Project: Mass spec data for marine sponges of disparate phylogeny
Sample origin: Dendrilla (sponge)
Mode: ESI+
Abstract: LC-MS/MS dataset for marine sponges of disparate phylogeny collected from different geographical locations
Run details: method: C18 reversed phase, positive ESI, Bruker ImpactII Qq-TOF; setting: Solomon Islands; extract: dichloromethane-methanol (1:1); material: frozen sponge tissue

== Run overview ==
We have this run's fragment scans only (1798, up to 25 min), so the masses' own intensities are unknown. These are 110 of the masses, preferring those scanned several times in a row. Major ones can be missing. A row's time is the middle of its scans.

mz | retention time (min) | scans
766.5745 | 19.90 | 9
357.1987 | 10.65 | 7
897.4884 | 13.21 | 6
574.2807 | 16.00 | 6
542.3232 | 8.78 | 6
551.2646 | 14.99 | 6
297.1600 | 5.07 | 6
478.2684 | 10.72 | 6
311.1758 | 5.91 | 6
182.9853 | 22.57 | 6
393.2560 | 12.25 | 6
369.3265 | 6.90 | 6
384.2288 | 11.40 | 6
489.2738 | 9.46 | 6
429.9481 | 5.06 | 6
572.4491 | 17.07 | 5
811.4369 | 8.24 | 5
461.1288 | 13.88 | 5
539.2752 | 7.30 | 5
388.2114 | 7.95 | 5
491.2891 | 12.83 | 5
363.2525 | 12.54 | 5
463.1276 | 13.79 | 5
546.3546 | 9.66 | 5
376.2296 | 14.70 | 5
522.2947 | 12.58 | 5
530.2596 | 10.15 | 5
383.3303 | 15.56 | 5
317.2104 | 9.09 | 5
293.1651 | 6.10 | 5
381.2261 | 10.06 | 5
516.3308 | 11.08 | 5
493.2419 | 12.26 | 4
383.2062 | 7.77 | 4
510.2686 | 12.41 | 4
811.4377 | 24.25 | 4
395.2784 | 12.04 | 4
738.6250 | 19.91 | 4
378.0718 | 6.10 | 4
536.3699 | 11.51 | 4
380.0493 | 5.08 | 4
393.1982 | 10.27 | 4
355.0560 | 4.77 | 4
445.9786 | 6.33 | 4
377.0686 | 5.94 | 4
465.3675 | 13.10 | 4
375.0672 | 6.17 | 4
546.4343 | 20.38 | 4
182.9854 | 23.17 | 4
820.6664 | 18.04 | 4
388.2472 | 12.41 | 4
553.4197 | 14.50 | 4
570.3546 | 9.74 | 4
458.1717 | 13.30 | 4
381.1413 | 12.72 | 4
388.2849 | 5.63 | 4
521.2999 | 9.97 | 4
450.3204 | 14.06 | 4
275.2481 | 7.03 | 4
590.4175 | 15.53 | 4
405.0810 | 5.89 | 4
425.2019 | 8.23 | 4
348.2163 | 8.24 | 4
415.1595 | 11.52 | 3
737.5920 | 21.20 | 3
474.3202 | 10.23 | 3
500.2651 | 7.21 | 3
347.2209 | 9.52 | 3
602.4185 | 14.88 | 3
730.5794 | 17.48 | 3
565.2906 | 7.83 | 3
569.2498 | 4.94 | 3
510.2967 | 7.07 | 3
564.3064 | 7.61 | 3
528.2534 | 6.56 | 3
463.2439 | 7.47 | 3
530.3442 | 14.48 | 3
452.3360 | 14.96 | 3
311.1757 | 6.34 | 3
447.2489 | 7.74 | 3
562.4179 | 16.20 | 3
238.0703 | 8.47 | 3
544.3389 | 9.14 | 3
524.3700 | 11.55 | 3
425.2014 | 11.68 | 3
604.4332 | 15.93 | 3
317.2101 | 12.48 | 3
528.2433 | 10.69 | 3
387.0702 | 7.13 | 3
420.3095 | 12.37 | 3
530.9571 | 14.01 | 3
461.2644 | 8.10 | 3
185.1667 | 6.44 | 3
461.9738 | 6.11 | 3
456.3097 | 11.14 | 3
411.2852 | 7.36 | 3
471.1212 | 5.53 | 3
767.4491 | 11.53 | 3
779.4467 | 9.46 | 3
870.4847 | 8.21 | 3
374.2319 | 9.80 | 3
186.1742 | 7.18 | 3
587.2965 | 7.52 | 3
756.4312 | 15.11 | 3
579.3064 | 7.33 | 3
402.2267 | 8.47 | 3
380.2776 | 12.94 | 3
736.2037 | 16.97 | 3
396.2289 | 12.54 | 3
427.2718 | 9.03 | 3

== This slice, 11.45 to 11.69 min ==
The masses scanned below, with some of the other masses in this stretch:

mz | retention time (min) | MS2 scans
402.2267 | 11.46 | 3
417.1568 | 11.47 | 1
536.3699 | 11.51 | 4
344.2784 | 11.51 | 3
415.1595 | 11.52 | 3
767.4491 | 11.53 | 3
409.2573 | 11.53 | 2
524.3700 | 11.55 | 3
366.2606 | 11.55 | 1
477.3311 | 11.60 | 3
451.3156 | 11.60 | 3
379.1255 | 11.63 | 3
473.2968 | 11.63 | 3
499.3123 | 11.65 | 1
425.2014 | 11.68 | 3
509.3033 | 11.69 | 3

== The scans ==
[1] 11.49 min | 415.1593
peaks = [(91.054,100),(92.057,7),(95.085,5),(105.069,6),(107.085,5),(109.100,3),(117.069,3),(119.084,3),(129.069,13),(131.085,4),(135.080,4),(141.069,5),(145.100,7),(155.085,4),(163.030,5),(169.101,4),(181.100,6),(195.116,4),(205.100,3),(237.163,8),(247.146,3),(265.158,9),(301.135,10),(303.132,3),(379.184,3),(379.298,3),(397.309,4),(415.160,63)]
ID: Losses from the precursor: C12H20O10 to 91.054. Low-mass fragments fit 145.100 C11H13+, 141.069 C11H9+, 129.069 C10H9+, 105.069 C8H9+, 95.085 C7H11+, 91.054 C7H7+. Commonly read as 91.054 (benzyl or tropylium), though other structures fit. No formula scored well. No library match.

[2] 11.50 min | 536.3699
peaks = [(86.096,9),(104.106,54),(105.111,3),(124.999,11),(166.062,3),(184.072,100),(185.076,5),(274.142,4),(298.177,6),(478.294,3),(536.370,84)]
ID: lysophosphatidylcholine; LPC 19:1; C27H54NO7P; [M+H]+.
Fragment ions: 86.096 = C5H12N+; 104.106 = C5H14NO+; 124.999 = C2H6O4P+; 184.072 = C5H15NO4P+; 298.177 = C12H29NO5P+; 536.370 = C27H55NO7P+ (precursor)

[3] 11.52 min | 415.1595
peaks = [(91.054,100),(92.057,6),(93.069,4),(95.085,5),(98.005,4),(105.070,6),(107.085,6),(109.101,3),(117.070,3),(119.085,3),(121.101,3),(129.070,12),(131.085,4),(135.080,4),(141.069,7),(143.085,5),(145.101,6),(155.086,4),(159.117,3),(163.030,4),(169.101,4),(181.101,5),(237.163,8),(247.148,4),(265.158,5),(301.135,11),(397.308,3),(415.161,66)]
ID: Losses from the precursor: C12H20O10 to 91.054. Low-mass fragments fit 145.101 C11H13+, 141.069 C11H9+, 129.070 C10H9+, 107.085 C8H11+, 105.070 C8H9+, 95.085 C7H11+, 91.054 C7H7+. Commonly read as 91.054 (benzyl or tropylium), though other structures fit. No formula scored well. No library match.

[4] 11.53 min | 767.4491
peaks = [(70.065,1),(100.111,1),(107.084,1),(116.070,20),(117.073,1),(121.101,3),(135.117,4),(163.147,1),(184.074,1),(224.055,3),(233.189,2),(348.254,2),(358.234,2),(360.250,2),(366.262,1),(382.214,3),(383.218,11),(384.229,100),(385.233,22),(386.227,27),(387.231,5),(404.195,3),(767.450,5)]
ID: Ion formula probably C46H64NaO8+. This ion alone may not settle the call. Estimated probability 0.54.
Fragment ions: 384.229 = C24H32O4+•; 767.450 = C46H64NaO8+ (precursor)

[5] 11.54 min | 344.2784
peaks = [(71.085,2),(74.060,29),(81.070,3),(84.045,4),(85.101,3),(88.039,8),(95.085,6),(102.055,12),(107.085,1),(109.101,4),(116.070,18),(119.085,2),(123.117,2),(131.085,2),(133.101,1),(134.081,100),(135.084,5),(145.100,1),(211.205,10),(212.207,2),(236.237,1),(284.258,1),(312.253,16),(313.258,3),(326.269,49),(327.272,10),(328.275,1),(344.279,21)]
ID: Level 3: related to the [M+H]+ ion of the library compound, CCCCCCCCCCCCCC(=O)NC(CCO)C(=O)O, with +CH2 (+14.0157 Da). Formula C19H37NO4, [M+H]+. Probably one more CH2 (methylated form or homolog); the site is not known. The formula is firmer than the structure.
Fragment ions: 71.085 = C5H11+; 74.060 = C3H8NO+; 81.070 = C6H9+; 84.045 = C4H6NO+; 85.101 = C6H13+; 88.039 = C3H6NO2+; 95.085 = C7H11+; 102.055 = C4H8NO2+; 109.101 = C8H13+; 116.070 = C5H10NO2+; 123.117 = C9H15+; 134.081 = C5H12NO3+; 211.205 = C14H27O+; 284.258 = C17H34NO2+ loss of C2H4O2; 312.253 = C18H34NO3+ loss of CH4O; 326.269 = C19H36NO3+ loss of H2O; 344.279 = C19H38NO4+ (precursor)

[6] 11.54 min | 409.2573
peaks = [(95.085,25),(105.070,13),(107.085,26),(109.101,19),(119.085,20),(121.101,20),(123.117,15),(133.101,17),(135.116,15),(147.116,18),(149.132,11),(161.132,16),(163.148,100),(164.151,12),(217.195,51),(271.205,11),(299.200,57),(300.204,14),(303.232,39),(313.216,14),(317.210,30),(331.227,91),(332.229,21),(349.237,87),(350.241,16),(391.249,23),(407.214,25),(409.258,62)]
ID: The ion is C23H37O6+. Estimated probability 1.00.
Fragment ions: 95.085 = C7H11+; 105.070 = C8H9+; 107.085 = C8H11+; 109.101 = C8H13+; 119.085 = C9H11+; 121.101 = C9H13+; 123.117 = C9H15+; 133.101 = C10H13+; 135.116 = C10H15+; 147.116 = C11H15+; 149.132 = C11H17+; 161.132 = C12H17+; 163.148 = C12H19+; 217.195 = C16H25+; 271.205 = C19H27O+; 299.200 = C20H27O2+; 303.232 = C20H31O2+; 313.216 = C21H29O2+; 317.210 = C20H29O3+ loss of C3H8O3; 331.227 = C21H31O3+ loss of C2H6O3; 349.237 = C21H33O4+ loss of C2H4O2; 391.249 = C23H35O5+ loss of H2O; 409.258 = C23H37O6+ (precursor)

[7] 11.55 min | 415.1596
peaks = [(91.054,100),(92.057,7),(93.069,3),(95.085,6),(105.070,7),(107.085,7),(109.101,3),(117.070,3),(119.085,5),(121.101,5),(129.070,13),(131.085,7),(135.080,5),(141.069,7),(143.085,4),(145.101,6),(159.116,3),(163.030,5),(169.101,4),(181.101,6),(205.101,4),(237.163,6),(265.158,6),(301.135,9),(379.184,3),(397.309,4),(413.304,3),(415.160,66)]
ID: Losses from the precursor: C12H20O10 to 91.054. Low-mass fragments fit 145.101 C11H13+, 141.069 C11H9+, 131.085 C10H11+, 129.070 C10H9+, 107.085 C8H11+, 105.070 C8H9+, 95.085 C7H11+, 91.054 C7H7+. Commonly read as 91.054 (benzyl or tropylium), though other structures fit. No formula scored well. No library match.

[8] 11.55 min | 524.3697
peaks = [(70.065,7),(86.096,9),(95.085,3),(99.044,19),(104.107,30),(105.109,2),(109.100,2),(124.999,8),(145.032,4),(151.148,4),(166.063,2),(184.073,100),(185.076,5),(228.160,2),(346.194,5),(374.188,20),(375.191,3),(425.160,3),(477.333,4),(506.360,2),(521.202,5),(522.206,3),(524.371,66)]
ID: [M+H]+ of LPC 18:0, C26H54NO7P (rule-based lipid annotation). Branching and the place of the chain on the backbone are not determined.
Fragment ions: 70.065 = C4H8N+; 86.096 = C5H12N+; 99.044 = C5H7O2+; 104.107 = C5H14NO+; 124.999 = C2H6O4P+; 151.148 = C11H19+; 184.073 = C5H15NO4P+; 477.333 = C25H50O6P+ loss of CH5NO; 524.371 = C26H55NO7P+ (precursor)

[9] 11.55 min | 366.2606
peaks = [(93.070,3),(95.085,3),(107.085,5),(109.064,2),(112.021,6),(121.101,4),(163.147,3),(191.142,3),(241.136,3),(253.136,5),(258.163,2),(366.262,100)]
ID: Appears at about the same time as scan 5, and the two masses fit one molecule, C19H37NO4, as [M+H]+ there and [M+Na]+ here. So this ion is probably C19H37NNaO4+.
Fragment ions: 93.070 = C7H9+; 95.085 = C7H11+; 107.085 = C8H11+; 109.064 = C7H9O+; 121.101 = C9H13+; 163.147 = C12H19+; 191.142 = C13H19O+; 366.262 = C19H37NNaO4+ (precursor)

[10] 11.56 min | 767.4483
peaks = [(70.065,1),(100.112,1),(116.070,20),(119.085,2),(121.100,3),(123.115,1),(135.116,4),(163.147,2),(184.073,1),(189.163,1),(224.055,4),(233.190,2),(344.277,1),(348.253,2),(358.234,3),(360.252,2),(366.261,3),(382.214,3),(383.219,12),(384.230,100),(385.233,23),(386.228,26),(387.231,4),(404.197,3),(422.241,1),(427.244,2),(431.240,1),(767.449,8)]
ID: Ion formula probably C46H64NaO8+. This ion alone may not settle the call. Estimated probability 0.82.
Fragment ions: 384.230 = C24H32O4+•; 767.449 = C46H64NaO8+ (precursor)

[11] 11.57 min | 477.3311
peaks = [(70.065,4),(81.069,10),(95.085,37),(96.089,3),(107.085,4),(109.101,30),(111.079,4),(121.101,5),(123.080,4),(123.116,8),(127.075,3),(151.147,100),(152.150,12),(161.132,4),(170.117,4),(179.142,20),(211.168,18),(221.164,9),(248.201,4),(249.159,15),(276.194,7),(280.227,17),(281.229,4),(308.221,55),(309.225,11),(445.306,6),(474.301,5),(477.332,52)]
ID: Candidate ion formulas, none certain: C27H45N2O5+, score 0.60. Under C27H45N2O5+: fragment formulas: 445.306 C26H41N2O4+, 308.221 C18H30NO3+, 280.227 C17H30NO2+, 276.194 C17H26NO2+, 249.159 C14H21N2O2+, 248.201 C16H26NO+, 221.164 C13H21N2O+, 211.168 C13H23O2+, 179.142 C12H19O+, 170.117 C9H16NO2+, 161.132 C12H17+, 151.147 C11H19+, 123.116 C9H15+, 123.080 C8H11O+, 121.101 C9H13+, 109.101 C8H13+, 107.085 C8H11+, 95.085 C7H11+, 81.069 C6H9+. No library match.

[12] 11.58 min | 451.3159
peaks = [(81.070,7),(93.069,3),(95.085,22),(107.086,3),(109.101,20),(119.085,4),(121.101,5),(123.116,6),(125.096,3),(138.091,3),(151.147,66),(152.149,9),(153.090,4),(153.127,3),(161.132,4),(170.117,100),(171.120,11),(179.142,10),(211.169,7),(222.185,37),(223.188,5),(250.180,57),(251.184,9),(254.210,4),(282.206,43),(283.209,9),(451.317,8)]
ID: Ion formula probably C25H43N2O5+. Estimated probability 0.59.
Fragment ions: 81.070 = C6H9+; 95.085 = C7H11+; 109.101 = C8H13+; 121.101 = C9H13+; 123.116 = C9H15+; 151.147 = C11H19+; 170.117 = C9H16NO2+; 179.142 = C12H19O+; 211.169 = C13H23O2+; 222.185 = C14H24NO+; 250.180 = C15H24NO2+; 282.206 = C16H28NO3+; 451.317 = C25H43N2O5+ (precursor)

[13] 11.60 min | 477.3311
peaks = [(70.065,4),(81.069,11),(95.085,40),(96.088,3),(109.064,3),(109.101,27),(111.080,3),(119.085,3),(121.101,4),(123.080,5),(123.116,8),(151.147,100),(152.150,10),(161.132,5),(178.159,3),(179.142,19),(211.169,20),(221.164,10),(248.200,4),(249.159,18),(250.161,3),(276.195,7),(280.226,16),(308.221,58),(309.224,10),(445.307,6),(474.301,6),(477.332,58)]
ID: Ion formula probably C30H46NaO3+. This ion alone may not settle the call. Estimated probability 0.51.
Fragment ions: 81.069 = C6H9+; 95.085 = C7H11+; 109.101 = C8H13+; 123.080 = C8H11O+; 123.116 = C9H15+; 151.147 = C11H19+; 161.132 = C12H17+; 179.142 = C12H19O+; 211.169 = C13H23O2+; 445.307 = C29H42NaO2+ loss of CH4O; 477.332 = C30H46NaO3+ (precursor)

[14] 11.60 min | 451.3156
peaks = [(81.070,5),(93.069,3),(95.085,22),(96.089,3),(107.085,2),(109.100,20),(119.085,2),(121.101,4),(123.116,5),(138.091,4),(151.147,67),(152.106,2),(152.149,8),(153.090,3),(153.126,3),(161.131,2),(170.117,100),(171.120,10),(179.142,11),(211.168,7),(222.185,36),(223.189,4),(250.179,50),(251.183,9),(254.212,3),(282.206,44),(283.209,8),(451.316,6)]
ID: Ion formula probably C25H43N2O5+. Estimated probability 0.59.
Fragment ions: 81.070 = C6H9+; 95.085 = C7H11+; 109.100 = C8H13+; 121.101 = C9H13+; 123.116 = C9H15+; 151.147 = C11H19+; 170.117 = C9H16NO2+; 179.142 = C12H19O+; 211.168 = C13H23O2+; 222.185 = C14H24NO+; 250.179 = C15H24NO2+; 282.206 = C16H28NO3+; 451.316 = C25H43N2O5+ (precursor)

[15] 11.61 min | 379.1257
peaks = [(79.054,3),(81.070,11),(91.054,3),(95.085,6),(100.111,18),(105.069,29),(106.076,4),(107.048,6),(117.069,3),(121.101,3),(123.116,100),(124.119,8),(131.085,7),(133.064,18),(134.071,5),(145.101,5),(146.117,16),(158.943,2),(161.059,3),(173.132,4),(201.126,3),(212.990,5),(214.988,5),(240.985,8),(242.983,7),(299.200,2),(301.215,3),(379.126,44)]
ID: Low-mass fragments fit 145.101 C11H13+, 131.085 C10H11+, 123.116 C9H15+, 105.069 C8H9+, 100.111 C6H14N+, 95.085 C7H11+, 81.070 C6H9+. Candidate ion formulas, none certain: C19H18F3N2O3+, score 0.41. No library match.

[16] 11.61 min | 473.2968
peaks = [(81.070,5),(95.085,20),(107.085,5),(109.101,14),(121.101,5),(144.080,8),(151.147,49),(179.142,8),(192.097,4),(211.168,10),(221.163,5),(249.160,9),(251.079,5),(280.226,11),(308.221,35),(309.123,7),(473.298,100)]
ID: Low-mass fragments fit 151.147 C11H19+, 144.080 C10H10N+, 121.101 C9H13+, 109.101 C8H13+, 107.085 C8H11+, 95.085 C7H11+, 81.070 C6H9+. No formula scored well. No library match.

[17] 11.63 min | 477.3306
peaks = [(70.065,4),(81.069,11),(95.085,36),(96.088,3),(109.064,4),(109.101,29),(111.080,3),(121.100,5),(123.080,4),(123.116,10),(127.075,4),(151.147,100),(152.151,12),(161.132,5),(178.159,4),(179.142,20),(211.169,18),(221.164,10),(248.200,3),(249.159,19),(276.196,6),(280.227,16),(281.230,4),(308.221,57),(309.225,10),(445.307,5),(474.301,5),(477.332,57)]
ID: Low-mass fragments fit 161.132 C12H17+, 151.147 C11H19+, 123.116 C9H15+, 121.100 C9H13+, 109.101 C8H13+, 95.085 C7H11+, 81.069 C6H9+. Candidate ion formulas, none certain: C27H45N2O5+, score 0.47. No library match.

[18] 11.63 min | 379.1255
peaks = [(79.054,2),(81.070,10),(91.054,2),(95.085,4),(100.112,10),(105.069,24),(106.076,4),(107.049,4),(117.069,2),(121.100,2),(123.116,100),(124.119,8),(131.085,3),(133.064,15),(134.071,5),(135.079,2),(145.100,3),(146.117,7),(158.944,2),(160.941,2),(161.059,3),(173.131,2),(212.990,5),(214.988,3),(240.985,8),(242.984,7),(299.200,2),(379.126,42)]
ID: Low-mass fragments fit 134.071 C7H8N3+, 123.116 C9H15+, 105.069 C8H9+, 100.112 C6H14N+, 81.070 C6H9+. Candidate ion formulas, none certain: C17H23N4O2S2+, score 0.13. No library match.

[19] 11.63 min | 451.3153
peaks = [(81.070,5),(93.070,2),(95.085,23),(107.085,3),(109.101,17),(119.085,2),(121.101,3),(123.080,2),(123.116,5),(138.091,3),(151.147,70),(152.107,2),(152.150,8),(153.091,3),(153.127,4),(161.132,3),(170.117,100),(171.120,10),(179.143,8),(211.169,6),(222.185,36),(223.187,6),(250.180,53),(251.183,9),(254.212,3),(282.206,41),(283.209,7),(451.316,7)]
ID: Ion formula probably C25H43N2O5+. Estimated probability 0.59.
Fragment ions: 81.070 = C6H9+; 95.085 = C7H11+; 109.101 = C8H13+; 123.116 = C9H15+; 151.147 = C11H19+; 170.117 = C9H16NO2+; 179.143 = C12H19O+; 211.169 = C13H23O2+; 222.185 = C14H24NO+; 250.180 = C15H24NO2+; 282.206 = C16H28NO3+; 451.316 = C25H43N2O5+ (precursor)

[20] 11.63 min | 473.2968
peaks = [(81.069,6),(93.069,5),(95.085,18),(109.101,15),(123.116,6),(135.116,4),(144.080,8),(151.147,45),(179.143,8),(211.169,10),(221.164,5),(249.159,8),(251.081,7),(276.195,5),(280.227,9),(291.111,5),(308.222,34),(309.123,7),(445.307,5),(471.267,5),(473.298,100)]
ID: Low-mass fragments fit 151.147 C11H19+, 144.080 C10H10N+, 135.116 C10H15+, 123.116 C9H15+, 109.101 C8H13+, 95.085 C7H11+, 93.069 C7H9+, 81.069 C6H9+. No formula scored well. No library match.

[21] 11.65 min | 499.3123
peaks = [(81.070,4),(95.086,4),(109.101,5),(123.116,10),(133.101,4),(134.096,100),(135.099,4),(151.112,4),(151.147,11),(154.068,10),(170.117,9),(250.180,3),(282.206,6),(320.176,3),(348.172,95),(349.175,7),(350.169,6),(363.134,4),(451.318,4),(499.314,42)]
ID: Low-mass fragments fit 170.117 C9H16NO2+, 151.147 C11H19+, 134.096 C9H12N+, 123.116 C9H15+. No formula scored well. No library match.

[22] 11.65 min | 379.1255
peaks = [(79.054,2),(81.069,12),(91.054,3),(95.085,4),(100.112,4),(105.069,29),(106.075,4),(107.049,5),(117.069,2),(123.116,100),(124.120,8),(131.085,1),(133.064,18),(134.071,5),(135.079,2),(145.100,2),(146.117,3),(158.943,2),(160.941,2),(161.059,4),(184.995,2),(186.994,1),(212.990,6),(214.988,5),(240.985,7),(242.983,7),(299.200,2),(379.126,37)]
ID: Low-mass fragments fit 123.116 C9H15+, 105.069 C8H9+, 81.069 C6H9+. No formula scored well. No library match.

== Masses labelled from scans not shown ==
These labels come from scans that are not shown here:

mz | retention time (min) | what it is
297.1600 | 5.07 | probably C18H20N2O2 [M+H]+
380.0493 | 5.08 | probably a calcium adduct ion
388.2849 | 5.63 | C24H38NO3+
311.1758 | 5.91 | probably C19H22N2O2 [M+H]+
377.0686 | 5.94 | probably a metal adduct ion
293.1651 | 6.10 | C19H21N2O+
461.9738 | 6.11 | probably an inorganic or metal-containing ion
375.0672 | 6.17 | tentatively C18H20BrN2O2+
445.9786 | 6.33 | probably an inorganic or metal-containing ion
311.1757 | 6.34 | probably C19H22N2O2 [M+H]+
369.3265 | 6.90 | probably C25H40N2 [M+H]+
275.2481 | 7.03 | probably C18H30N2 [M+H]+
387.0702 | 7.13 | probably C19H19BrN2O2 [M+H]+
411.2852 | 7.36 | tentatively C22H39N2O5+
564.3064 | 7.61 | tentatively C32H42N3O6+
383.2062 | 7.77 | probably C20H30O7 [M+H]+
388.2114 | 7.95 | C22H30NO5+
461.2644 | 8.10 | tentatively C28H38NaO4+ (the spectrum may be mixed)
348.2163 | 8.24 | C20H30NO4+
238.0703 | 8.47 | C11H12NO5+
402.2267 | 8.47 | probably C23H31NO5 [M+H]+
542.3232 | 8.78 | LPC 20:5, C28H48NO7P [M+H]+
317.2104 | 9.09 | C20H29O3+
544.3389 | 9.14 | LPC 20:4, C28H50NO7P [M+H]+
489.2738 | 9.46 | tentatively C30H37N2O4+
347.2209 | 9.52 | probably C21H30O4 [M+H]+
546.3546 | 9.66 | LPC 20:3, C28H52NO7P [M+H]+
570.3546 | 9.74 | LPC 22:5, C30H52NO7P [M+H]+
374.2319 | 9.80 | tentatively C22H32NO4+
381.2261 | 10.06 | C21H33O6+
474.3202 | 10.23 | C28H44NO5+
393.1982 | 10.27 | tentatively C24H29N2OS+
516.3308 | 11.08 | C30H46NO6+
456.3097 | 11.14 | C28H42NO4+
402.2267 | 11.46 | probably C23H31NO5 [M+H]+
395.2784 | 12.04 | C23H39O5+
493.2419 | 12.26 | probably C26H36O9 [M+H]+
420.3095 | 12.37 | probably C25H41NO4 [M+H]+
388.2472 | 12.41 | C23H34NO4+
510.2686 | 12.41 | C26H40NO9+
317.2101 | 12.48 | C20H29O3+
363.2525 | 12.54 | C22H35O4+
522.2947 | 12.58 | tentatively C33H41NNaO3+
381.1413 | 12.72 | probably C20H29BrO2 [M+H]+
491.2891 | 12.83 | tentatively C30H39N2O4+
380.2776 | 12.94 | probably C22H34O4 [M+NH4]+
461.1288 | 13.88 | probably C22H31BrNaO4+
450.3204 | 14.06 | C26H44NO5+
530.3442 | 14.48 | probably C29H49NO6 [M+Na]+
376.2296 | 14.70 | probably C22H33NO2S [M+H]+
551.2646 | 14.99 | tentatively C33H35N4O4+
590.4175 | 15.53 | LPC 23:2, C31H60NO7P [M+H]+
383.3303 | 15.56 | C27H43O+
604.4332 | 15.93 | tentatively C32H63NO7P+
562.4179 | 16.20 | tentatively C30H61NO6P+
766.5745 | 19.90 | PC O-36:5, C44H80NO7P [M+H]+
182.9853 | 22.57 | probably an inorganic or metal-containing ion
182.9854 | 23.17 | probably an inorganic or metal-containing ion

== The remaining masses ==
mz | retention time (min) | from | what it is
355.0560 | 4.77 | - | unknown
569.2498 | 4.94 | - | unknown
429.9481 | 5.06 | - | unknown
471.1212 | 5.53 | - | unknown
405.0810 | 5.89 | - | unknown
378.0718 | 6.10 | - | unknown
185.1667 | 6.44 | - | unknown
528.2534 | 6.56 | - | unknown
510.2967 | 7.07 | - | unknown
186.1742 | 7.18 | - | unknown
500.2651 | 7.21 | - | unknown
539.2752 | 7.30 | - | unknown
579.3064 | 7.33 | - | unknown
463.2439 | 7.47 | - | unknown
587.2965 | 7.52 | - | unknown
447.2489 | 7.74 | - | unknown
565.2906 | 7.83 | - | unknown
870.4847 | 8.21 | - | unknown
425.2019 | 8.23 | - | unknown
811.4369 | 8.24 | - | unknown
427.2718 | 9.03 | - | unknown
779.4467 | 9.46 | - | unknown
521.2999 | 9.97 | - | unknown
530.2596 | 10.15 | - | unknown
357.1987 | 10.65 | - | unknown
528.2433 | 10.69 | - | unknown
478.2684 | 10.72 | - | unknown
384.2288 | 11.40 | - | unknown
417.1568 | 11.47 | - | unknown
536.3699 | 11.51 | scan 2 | LPC 19:1, C27H54NO7P [M+H]+
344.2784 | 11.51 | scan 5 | probably C19H37NO4 [M+H]+
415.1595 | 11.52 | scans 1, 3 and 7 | unknown
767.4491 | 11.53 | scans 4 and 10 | tentatively C46H64NaO8+
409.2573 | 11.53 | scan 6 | C23H37O6+
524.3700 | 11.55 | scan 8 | LPC 18:0, C26H54NO7P [M+H]+
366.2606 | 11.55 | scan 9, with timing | probably [M+Na]+ of the molecule that gives 344.2784 (C19H37NO4)
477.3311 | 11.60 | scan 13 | tentatively C30H46NaO3+
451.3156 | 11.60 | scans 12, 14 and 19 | tentatively C25H43N2O5+
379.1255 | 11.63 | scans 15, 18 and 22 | unknown
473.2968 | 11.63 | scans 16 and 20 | unknown
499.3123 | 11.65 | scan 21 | unknown
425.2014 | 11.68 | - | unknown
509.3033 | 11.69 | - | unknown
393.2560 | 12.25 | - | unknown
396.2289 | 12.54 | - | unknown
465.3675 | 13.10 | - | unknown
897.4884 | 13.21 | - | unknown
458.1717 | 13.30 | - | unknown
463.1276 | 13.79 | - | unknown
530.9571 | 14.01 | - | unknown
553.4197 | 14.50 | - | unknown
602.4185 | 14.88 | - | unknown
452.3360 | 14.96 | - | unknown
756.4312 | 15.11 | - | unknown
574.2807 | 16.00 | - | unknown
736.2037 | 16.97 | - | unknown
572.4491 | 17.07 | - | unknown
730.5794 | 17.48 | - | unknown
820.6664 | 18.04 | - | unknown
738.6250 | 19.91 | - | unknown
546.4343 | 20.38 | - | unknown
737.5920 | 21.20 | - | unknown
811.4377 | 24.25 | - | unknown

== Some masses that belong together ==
- At 11.51 min, 2 masses probably come from one molecule, C19H37NO4: 344.2784 [M+H]+ and 366.2606 [M+Na]+.